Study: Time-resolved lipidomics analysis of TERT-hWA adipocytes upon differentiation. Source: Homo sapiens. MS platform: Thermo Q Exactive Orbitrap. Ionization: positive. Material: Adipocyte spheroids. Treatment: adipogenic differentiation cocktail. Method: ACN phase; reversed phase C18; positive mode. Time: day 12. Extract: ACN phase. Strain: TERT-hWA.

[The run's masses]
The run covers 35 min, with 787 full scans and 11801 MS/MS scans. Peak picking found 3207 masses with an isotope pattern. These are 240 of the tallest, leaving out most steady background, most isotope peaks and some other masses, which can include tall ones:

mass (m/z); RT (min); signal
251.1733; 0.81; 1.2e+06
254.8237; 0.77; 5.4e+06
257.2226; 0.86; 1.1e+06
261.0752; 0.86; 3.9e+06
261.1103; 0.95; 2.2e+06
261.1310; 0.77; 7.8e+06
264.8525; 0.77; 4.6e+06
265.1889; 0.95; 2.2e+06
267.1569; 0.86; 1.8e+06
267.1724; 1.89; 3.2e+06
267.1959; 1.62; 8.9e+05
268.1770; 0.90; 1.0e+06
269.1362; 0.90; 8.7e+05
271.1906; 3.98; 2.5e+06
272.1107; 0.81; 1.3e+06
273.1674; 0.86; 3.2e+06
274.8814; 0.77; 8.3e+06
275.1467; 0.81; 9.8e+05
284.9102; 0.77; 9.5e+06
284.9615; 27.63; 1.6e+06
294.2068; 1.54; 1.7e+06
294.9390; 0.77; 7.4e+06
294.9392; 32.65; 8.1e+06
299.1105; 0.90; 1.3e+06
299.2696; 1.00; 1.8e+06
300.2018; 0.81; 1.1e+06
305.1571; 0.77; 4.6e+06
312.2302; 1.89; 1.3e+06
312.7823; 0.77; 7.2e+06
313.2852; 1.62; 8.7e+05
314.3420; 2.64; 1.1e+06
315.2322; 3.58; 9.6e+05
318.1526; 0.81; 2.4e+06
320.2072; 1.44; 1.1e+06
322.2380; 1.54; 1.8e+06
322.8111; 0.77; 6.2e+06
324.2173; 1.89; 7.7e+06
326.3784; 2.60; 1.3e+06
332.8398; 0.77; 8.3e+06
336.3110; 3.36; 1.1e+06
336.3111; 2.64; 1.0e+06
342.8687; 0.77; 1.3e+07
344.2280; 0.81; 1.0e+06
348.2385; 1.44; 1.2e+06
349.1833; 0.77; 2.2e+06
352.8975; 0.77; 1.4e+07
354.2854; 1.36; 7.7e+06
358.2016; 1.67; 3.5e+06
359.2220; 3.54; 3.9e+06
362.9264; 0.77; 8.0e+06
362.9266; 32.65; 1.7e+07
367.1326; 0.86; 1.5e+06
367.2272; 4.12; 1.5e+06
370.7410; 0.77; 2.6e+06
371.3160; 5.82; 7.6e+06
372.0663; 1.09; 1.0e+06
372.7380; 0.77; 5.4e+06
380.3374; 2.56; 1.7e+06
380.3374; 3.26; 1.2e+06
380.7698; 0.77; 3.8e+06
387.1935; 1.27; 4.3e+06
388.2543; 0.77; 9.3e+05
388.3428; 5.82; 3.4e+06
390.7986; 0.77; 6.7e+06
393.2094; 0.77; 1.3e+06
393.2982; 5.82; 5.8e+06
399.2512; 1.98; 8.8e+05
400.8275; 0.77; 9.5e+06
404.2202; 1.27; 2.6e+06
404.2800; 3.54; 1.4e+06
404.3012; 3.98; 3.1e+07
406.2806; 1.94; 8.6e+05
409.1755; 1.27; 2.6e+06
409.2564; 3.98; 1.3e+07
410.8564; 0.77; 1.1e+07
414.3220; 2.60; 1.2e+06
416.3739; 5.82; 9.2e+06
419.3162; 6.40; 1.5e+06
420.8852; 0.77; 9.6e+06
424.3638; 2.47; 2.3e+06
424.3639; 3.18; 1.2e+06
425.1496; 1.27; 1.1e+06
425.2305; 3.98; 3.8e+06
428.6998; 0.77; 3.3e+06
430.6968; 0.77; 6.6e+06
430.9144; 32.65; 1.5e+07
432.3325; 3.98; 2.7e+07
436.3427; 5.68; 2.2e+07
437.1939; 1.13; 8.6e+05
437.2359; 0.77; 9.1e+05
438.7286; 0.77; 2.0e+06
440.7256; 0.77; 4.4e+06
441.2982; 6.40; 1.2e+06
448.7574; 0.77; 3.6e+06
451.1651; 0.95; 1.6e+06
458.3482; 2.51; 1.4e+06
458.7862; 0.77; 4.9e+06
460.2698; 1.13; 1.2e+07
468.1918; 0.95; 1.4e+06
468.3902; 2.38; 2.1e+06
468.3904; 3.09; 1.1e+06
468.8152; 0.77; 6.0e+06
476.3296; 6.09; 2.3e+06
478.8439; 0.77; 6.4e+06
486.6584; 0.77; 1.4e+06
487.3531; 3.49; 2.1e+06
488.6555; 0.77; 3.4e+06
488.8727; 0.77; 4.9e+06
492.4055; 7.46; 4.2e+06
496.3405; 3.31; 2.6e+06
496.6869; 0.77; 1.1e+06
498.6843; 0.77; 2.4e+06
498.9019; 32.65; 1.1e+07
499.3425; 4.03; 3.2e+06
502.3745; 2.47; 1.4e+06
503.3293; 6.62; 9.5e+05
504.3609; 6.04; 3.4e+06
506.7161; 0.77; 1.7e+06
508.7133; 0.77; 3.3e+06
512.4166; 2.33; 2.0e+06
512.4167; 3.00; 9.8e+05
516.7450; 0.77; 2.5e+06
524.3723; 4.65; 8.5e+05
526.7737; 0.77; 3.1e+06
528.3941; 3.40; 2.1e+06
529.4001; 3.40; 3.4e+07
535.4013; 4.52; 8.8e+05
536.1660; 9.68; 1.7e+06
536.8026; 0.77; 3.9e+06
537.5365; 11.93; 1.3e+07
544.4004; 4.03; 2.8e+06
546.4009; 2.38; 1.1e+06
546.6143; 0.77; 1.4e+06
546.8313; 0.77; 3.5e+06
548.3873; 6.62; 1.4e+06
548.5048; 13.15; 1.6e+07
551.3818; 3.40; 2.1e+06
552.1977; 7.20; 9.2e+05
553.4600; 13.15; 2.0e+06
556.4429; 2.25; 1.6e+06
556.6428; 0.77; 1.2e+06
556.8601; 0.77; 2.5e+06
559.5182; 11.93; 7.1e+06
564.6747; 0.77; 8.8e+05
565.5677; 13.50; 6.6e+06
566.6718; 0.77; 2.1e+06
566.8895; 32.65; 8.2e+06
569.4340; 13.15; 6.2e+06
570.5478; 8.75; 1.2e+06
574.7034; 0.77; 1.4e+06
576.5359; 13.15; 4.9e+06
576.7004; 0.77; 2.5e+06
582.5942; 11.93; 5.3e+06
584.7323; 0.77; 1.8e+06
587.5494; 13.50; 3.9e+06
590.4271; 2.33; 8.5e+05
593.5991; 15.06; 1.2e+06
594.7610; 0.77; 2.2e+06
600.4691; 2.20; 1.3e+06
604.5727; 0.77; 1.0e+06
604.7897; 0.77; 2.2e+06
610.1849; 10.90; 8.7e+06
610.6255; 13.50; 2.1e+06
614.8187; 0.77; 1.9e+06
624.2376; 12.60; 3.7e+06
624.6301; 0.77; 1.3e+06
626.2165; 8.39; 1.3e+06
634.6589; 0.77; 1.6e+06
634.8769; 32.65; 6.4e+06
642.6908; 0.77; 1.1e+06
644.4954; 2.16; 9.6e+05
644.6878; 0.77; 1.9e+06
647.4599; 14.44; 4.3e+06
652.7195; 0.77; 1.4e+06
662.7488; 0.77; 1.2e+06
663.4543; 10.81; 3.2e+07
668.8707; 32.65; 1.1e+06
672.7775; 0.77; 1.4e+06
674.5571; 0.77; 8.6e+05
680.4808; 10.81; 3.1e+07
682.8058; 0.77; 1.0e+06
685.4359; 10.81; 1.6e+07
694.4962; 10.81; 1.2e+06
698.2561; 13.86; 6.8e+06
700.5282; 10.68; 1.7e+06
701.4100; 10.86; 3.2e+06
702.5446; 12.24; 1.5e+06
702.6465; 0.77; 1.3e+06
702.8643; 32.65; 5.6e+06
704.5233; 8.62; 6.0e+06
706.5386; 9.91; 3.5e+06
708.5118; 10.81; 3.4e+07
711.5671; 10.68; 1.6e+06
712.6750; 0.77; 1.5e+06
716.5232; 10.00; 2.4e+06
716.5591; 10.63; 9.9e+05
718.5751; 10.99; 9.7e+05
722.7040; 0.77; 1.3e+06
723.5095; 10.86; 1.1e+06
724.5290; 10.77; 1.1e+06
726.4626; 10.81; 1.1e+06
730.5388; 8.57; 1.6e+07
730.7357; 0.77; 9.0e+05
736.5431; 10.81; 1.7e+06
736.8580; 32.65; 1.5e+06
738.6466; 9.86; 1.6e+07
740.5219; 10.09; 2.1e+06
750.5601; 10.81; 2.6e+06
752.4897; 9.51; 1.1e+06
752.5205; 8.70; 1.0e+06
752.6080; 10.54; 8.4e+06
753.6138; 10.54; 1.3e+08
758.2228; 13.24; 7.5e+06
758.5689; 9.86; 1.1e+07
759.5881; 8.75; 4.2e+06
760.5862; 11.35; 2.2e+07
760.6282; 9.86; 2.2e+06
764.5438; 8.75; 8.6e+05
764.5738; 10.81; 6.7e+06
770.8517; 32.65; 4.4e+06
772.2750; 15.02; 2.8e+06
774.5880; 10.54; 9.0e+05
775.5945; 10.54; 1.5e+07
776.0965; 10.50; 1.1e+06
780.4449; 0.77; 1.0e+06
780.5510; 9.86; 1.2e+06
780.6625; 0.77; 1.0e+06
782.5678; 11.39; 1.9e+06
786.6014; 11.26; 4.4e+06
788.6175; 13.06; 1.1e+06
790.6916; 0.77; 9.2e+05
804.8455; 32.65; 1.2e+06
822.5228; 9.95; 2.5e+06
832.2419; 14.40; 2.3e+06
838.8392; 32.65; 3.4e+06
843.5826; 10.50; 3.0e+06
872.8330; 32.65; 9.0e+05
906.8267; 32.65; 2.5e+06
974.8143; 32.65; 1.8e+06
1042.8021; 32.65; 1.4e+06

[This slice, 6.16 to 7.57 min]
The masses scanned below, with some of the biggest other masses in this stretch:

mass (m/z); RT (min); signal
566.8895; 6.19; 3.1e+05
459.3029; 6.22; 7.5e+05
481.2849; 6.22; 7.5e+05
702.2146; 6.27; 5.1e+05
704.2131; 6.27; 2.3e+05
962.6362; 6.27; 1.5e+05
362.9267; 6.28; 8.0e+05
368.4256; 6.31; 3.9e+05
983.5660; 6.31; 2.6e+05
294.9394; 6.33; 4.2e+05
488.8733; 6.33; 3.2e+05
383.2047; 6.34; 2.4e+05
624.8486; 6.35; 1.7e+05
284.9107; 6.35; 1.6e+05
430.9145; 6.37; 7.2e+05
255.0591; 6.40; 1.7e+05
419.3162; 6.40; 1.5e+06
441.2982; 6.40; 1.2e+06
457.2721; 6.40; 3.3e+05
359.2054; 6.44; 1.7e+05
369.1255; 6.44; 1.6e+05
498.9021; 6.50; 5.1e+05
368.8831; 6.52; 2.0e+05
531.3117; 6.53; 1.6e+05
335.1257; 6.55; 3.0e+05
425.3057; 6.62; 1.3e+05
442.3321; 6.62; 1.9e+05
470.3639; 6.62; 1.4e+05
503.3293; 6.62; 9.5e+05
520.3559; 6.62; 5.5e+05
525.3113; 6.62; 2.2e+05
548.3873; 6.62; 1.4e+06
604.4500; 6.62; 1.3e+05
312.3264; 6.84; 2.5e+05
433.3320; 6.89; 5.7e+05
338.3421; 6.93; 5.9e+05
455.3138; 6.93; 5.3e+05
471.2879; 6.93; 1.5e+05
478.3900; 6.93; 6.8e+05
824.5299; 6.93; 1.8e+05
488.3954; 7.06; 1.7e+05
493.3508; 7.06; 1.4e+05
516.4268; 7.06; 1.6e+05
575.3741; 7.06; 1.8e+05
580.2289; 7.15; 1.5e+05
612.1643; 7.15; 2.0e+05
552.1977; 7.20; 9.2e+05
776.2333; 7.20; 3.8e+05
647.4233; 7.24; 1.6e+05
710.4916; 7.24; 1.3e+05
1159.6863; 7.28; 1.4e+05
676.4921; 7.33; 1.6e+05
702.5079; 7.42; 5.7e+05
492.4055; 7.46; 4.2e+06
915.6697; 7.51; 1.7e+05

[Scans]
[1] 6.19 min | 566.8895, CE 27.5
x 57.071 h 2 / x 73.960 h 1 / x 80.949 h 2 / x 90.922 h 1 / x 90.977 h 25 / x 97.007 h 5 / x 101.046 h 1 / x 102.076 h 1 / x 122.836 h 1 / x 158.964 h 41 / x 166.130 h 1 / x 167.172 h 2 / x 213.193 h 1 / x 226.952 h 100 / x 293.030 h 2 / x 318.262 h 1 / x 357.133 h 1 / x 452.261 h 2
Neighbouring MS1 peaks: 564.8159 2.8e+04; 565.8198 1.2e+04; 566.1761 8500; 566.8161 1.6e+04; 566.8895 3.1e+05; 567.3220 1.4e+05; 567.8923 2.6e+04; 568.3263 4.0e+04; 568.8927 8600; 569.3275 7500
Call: Reads as salt cluster ion.

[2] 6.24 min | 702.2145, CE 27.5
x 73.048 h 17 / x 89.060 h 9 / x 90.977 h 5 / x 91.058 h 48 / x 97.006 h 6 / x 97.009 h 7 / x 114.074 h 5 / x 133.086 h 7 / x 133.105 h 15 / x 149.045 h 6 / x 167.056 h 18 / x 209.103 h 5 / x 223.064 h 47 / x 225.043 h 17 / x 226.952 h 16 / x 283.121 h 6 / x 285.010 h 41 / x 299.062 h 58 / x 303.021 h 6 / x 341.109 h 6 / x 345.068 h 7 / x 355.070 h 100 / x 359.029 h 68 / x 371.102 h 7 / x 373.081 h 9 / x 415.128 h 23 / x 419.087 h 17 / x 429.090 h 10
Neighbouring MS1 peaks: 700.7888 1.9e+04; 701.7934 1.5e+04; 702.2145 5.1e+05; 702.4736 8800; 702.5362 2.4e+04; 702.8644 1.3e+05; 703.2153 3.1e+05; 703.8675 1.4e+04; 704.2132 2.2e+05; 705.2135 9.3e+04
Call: Reads as siloxane background ion.

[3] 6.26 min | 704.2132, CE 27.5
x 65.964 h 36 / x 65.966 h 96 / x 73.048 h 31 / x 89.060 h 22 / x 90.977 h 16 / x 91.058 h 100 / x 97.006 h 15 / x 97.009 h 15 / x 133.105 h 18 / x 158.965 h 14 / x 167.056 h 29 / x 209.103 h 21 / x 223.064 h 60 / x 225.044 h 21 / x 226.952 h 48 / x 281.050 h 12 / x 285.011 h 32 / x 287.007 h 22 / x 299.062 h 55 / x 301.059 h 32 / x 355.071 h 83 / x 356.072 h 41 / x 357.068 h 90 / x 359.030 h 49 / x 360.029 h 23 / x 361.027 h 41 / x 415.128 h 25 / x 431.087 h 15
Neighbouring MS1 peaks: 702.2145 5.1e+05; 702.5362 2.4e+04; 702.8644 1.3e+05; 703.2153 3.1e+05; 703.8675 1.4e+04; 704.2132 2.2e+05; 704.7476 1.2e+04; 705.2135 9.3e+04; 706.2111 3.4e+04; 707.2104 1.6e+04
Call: Low-mass fragments fit 89.060 C4H9O2+. Commonly read as 89.060 (polyethylene glycol unit), though other structures fit.

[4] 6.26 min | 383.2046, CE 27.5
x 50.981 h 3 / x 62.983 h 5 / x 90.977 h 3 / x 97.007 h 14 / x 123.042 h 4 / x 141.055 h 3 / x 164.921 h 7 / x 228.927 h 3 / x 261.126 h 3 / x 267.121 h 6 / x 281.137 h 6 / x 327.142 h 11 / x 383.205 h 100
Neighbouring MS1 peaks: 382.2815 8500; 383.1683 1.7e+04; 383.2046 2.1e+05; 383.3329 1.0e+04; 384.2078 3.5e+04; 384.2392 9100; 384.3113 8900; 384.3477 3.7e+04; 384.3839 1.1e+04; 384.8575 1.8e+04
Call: The ion is C18H32NaO7+. A better scan would help confirm this.

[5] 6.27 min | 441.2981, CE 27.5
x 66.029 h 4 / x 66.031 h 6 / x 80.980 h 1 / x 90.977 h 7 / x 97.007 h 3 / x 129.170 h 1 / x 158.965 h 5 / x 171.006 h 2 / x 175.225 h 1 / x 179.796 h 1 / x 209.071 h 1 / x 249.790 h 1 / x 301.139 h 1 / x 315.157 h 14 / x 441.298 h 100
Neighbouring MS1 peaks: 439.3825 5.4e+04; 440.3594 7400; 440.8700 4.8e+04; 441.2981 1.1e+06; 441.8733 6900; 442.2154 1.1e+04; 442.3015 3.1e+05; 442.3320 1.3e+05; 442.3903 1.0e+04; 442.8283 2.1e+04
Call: Tentative composition C26H42NaO4+. A better scan would help confirm this.

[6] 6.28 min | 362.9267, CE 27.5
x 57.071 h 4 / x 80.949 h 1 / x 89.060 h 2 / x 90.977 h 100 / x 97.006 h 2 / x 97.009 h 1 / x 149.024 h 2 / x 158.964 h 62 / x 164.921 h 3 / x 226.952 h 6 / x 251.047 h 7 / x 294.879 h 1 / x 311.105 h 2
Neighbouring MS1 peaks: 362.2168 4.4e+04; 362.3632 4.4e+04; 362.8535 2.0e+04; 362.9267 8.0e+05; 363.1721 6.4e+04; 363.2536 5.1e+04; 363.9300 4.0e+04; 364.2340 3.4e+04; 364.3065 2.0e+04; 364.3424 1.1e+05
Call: Reads as salt cluster ion.

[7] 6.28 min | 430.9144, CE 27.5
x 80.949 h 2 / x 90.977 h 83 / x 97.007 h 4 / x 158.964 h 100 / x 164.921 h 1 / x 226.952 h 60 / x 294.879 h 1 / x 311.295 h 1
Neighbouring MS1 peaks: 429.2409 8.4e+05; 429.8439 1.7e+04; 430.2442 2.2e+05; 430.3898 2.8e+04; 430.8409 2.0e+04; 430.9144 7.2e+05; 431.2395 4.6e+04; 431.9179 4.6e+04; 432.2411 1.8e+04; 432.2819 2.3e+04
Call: Reads as salt cluster ion.

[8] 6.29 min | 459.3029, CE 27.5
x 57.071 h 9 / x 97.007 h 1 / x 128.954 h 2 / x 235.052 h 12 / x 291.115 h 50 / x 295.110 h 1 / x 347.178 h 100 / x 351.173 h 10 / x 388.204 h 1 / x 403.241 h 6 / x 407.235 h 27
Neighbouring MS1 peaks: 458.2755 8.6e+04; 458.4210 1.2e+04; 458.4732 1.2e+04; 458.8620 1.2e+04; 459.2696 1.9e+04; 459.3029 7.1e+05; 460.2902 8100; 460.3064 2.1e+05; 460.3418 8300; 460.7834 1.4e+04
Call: Tentatively bis(2,4-ditert-butylphenyl) hydrogen phosphite, CC(C)(C)c1ccc(OP(O)Oc2ccc(C(C)(C)C)cc2C(C)(C)C)c(C(C)(C)C)c1 (C28H43O3P, [M+H]+). Class: Benzene and substituted derivatives.
Candidates for C28H43O3P [M+H]+, with the chance of each:
  0.60 bis(2,4-ditert-butylphenyl) hydrogen phosphite, CC(C)(C)c1ccc(OP(O)Oc2ccc(C(C)(C)C)cc2C(C)(C)C)c(C(C)(C)C)c1
  0.40 not listed
Assigned peaks:
  57.071 C4H9+
  235.052 C12H12O3P+
  291.115 C16H20O3P+
  347.178 C20H28O3P+
  403.241 C24H36O3P+

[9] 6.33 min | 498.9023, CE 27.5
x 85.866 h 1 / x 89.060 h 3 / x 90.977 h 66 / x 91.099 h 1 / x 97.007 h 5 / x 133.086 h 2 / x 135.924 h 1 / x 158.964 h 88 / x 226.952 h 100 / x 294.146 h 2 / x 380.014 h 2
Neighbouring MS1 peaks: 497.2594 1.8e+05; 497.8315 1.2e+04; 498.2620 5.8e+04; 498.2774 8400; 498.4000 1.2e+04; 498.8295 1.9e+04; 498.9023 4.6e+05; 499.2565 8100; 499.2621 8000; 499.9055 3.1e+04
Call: Reads as salt cluster ion.

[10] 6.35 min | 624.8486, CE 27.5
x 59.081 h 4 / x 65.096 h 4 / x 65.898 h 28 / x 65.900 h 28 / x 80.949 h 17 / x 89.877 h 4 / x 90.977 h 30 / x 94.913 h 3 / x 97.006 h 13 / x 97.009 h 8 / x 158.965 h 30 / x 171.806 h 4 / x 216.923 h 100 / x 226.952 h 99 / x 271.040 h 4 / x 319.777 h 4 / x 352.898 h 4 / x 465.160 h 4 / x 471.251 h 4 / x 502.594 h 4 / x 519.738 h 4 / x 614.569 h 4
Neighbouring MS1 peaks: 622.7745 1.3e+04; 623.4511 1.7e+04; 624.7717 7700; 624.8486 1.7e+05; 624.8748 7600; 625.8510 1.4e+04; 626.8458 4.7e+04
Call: Reads as inorganic or metal-containing ion.

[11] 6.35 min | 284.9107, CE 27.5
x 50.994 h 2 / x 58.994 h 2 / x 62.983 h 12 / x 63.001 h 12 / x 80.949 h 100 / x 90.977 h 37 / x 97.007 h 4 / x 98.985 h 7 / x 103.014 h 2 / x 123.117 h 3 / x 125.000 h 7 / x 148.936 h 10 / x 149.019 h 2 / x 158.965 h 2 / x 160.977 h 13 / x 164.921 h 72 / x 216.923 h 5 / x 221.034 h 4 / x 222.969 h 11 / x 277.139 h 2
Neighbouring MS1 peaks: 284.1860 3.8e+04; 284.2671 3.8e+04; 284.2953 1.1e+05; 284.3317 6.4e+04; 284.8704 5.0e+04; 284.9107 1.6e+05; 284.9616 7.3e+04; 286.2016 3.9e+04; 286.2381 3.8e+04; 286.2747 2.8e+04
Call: Reads as inorganic or metal-containing ion. The spectrum may be mixed.

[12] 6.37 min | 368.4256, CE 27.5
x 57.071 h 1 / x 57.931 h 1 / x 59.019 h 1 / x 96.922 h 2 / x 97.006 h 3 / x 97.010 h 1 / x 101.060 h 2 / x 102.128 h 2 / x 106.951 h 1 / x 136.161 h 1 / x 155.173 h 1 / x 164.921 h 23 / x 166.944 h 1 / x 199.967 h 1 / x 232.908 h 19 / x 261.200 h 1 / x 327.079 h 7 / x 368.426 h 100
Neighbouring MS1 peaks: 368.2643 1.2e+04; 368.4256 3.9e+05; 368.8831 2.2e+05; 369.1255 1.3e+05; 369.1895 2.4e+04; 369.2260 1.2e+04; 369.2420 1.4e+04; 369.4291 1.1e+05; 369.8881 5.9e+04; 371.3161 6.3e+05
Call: Tentative composition C25H54N+.

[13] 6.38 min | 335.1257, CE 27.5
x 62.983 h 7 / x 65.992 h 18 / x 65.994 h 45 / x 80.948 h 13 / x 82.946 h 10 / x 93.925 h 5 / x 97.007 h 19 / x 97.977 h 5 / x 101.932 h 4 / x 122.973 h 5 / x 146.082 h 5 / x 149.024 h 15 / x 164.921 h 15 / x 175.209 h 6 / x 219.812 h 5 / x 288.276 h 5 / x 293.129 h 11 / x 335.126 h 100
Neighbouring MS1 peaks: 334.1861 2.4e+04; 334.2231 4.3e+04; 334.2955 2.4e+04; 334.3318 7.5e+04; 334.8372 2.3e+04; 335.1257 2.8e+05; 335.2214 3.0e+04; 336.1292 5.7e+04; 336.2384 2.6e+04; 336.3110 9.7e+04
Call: The ion is C19H20NaO4+. This ion alone may not settle the call.

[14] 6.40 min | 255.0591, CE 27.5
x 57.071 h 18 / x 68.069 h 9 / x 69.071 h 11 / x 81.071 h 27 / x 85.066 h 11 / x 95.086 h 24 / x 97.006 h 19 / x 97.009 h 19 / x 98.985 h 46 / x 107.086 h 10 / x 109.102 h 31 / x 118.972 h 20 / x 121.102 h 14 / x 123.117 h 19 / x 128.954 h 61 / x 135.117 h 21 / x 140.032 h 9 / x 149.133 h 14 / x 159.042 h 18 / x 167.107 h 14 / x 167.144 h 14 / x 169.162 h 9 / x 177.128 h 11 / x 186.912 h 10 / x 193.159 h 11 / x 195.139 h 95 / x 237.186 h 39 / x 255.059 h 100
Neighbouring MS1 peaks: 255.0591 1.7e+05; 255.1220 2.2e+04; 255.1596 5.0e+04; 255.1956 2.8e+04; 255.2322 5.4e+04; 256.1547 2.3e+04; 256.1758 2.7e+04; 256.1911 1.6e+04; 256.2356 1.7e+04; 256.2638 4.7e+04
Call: Unassigned.

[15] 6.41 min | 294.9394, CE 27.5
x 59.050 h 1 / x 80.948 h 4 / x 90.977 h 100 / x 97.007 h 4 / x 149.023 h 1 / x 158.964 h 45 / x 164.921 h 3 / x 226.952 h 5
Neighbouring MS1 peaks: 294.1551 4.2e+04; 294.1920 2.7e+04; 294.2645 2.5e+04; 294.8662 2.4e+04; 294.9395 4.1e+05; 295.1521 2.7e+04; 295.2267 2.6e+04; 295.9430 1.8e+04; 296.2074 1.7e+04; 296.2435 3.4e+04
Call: Reads as salt cluster ion.

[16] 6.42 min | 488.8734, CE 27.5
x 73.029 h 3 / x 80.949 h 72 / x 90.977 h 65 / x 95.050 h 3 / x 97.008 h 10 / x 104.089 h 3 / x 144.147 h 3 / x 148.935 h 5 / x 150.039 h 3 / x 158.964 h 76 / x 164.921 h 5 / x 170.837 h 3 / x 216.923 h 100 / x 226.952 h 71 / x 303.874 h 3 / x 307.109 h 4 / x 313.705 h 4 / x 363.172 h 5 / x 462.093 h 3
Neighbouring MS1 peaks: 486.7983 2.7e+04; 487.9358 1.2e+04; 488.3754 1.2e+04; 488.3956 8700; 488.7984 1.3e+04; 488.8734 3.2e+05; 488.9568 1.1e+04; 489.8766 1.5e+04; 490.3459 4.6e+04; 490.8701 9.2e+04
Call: Reads as inorganic or metal-containing ion.

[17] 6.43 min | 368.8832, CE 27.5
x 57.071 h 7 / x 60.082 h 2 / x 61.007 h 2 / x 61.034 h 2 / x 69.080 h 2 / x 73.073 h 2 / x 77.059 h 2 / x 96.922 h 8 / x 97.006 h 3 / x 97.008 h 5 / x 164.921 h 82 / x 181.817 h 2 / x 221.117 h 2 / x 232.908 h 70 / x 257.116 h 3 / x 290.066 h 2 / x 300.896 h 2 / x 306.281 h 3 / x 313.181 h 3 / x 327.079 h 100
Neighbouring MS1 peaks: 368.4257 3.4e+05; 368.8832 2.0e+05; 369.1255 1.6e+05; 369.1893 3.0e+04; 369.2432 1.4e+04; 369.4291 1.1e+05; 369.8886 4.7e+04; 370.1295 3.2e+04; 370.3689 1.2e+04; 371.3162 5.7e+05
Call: Reads as inorganic or metal-containing ion. The spectrum may be mixed.

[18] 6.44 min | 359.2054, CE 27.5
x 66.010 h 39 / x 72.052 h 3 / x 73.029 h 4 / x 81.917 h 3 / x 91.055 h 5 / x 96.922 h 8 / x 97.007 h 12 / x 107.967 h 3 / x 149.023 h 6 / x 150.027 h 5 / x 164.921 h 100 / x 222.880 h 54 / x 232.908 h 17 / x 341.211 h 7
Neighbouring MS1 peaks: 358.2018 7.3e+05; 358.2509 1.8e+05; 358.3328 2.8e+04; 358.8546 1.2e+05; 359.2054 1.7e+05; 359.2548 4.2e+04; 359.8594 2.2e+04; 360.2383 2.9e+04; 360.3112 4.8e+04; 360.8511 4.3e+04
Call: Tentative composition C21H28NO4+. What was isolated is the M+1 isotope of that ion. The spectrum may be mixed.

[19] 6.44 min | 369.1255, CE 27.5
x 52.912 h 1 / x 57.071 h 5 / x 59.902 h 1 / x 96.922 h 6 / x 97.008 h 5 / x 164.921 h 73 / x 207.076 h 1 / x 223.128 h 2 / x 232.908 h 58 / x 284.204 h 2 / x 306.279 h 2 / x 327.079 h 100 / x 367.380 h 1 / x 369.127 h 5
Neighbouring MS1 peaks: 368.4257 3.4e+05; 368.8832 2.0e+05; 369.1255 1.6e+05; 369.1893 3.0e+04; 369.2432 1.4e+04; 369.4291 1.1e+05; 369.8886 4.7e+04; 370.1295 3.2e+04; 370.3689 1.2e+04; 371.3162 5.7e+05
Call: Ion C21H22O4P+, likely [M+H]+ of C21H21O4P; structure open. The spectrum may be mixed.

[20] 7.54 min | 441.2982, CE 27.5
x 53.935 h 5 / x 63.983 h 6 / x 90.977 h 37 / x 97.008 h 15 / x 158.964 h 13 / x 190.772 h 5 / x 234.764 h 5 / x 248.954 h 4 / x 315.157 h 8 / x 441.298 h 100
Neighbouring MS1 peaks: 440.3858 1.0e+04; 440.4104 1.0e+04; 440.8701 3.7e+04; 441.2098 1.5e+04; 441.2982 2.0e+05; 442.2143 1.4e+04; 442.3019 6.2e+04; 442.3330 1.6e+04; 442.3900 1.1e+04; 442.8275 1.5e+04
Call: The ion is C26H42NaO4+.

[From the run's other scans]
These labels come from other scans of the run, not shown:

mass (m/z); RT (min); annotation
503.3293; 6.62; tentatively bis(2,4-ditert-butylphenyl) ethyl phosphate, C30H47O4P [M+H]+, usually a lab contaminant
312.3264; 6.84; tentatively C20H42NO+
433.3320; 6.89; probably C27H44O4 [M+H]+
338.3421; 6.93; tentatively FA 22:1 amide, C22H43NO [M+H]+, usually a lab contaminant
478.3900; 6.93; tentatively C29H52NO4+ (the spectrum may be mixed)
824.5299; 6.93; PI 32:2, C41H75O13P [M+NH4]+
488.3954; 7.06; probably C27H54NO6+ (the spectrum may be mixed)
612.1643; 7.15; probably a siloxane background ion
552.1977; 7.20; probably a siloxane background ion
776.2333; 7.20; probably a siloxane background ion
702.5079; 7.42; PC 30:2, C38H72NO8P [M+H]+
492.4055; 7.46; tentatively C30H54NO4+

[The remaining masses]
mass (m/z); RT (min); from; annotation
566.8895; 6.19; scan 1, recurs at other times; probably a salt cluster ion (perhaps background, or a peak's tail)
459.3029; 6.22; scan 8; tentatively bis(2,4-ditert-butylphenyl) hydrogen phosphite, C28H43O3P [M+H]+, usually a lab contaminant
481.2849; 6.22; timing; probably [M+Na]+ of the molecule that gives 459.3029 (C28H43O3P), usually a lab contaminant
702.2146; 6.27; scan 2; probably a siloxane background ion
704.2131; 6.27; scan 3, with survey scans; probably an isotope peak of 702.2146
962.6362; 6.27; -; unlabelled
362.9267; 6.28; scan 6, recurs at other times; probably a salt cluster ion (perhaps background, or a peak's tail)
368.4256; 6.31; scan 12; tentatively C25H54N+
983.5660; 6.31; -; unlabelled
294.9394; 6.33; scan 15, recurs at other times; probably a salt cluster ion (perhaps background, or a peak's tail)
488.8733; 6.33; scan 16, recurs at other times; probably an inorganic or metal-containing ion (perhaps background, or a peak's tail)
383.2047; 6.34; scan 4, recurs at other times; probably C18H32NaO7+ (perhaps background, or a peak's tail)
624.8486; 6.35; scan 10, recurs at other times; probably an inorganic or metal-containing ion (perhaps background, or a peak's tail)
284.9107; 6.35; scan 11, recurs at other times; probably an inorganic or metal-containing ion (perhaps background, or a peak's tail)
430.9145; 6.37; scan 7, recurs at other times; probably a salt cluster ion (perhaps background, or a peak's tail)
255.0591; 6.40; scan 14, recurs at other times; unlabelled (perhaps background, or a peak's tail)
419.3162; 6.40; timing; probably [M+H]+ of the molecule that gives 441.2982 (tentatively C26H42O4)
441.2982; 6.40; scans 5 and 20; tentatively C26H42NaO4+, which with 419.3162 and 457.2721 fits [M+Na]+ of C26H42O4
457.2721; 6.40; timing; probably [M+K]+ of the molecule that gives 441.2982 (tentatively C26H42O4)
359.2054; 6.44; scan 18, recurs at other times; perhaps an isotope peak of C21H28NO4+ (perhaps background, or a peak's tail)
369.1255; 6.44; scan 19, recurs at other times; probably C21H21O4P [M+H]+ (the spectrum may be mixed) (perhaps background, or a peak's tail)
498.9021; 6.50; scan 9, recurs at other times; probably a salt cluster ion (perhaps background, or a peak's tail)
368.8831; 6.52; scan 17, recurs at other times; probably an inorganic or metal-containing ion (perhaps background, or a peak's tail)
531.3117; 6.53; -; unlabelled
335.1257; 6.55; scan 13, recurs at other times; probably C19H20NaO4+ (perhaps background, or a peak's tail)
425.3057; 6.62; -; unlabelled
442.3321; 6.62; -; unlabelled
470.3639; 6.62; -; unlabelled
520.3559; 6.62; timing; probably [M+NH4]+ of the molecule that gives 503.3293 (tentatively bis(2,4-ditert-butylphenyl) ethyl phosphate), usually a lab contaminant
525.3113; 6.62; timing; probably [M+Na]+ of the molecule that gives 503.3293 (tentatively bis(2,4-ditert-butylphenyl) ethyl phosphate), usually a lab contaminant
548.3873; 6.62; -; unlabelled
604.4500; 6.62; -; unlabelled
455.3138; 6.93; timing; probably [M+Na]+ of the molecule that gives 433.3320 (C27H44O4)
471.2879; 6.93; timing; probably [M+K]+ of the molecule that gives 433.3320 (C27H44O4)
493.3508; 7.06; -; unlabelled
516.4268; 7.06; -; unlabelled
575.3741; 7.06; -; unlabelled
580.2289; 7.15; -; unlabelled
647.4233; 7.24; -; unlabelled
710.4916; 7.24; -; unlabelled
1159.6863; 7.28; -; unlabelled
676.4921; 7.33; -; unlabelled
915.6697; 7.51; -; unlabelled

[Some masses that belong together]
- At 6.22 min, 2 masses probably come from one molecule, tentatively bis(2,4-ditert-butylphenyl) hydrogen phosphite (C28H43O3P), usually a lab contaminant: 459.3029 [M+H]+ and 481.2849 [M+Na]+.
- At 6.40 min, 3 masses probably come from one molecule, C26H42O4: 441.2982 [M+Na]+, 419.3162 [M+H]+ and 457.2721 [M+K]+.
- At 6.62 min, 3 masses probably come from one molecule, tentatively bis(2,4-ditert-butylphenyl) ethyl phosphate (C30H47O4P), usually a lab contaminant: 503.3293 [M+H]+, 525.3113 [M+Na]+ and 520.3559 [M+NH4]+.
- At 6.89 min, 3 masses probably come from one molecule, C27H44O4: 433.3320 [M+H]+, 455.3138 [M+Na]+ and 471.2879 [M+K]+.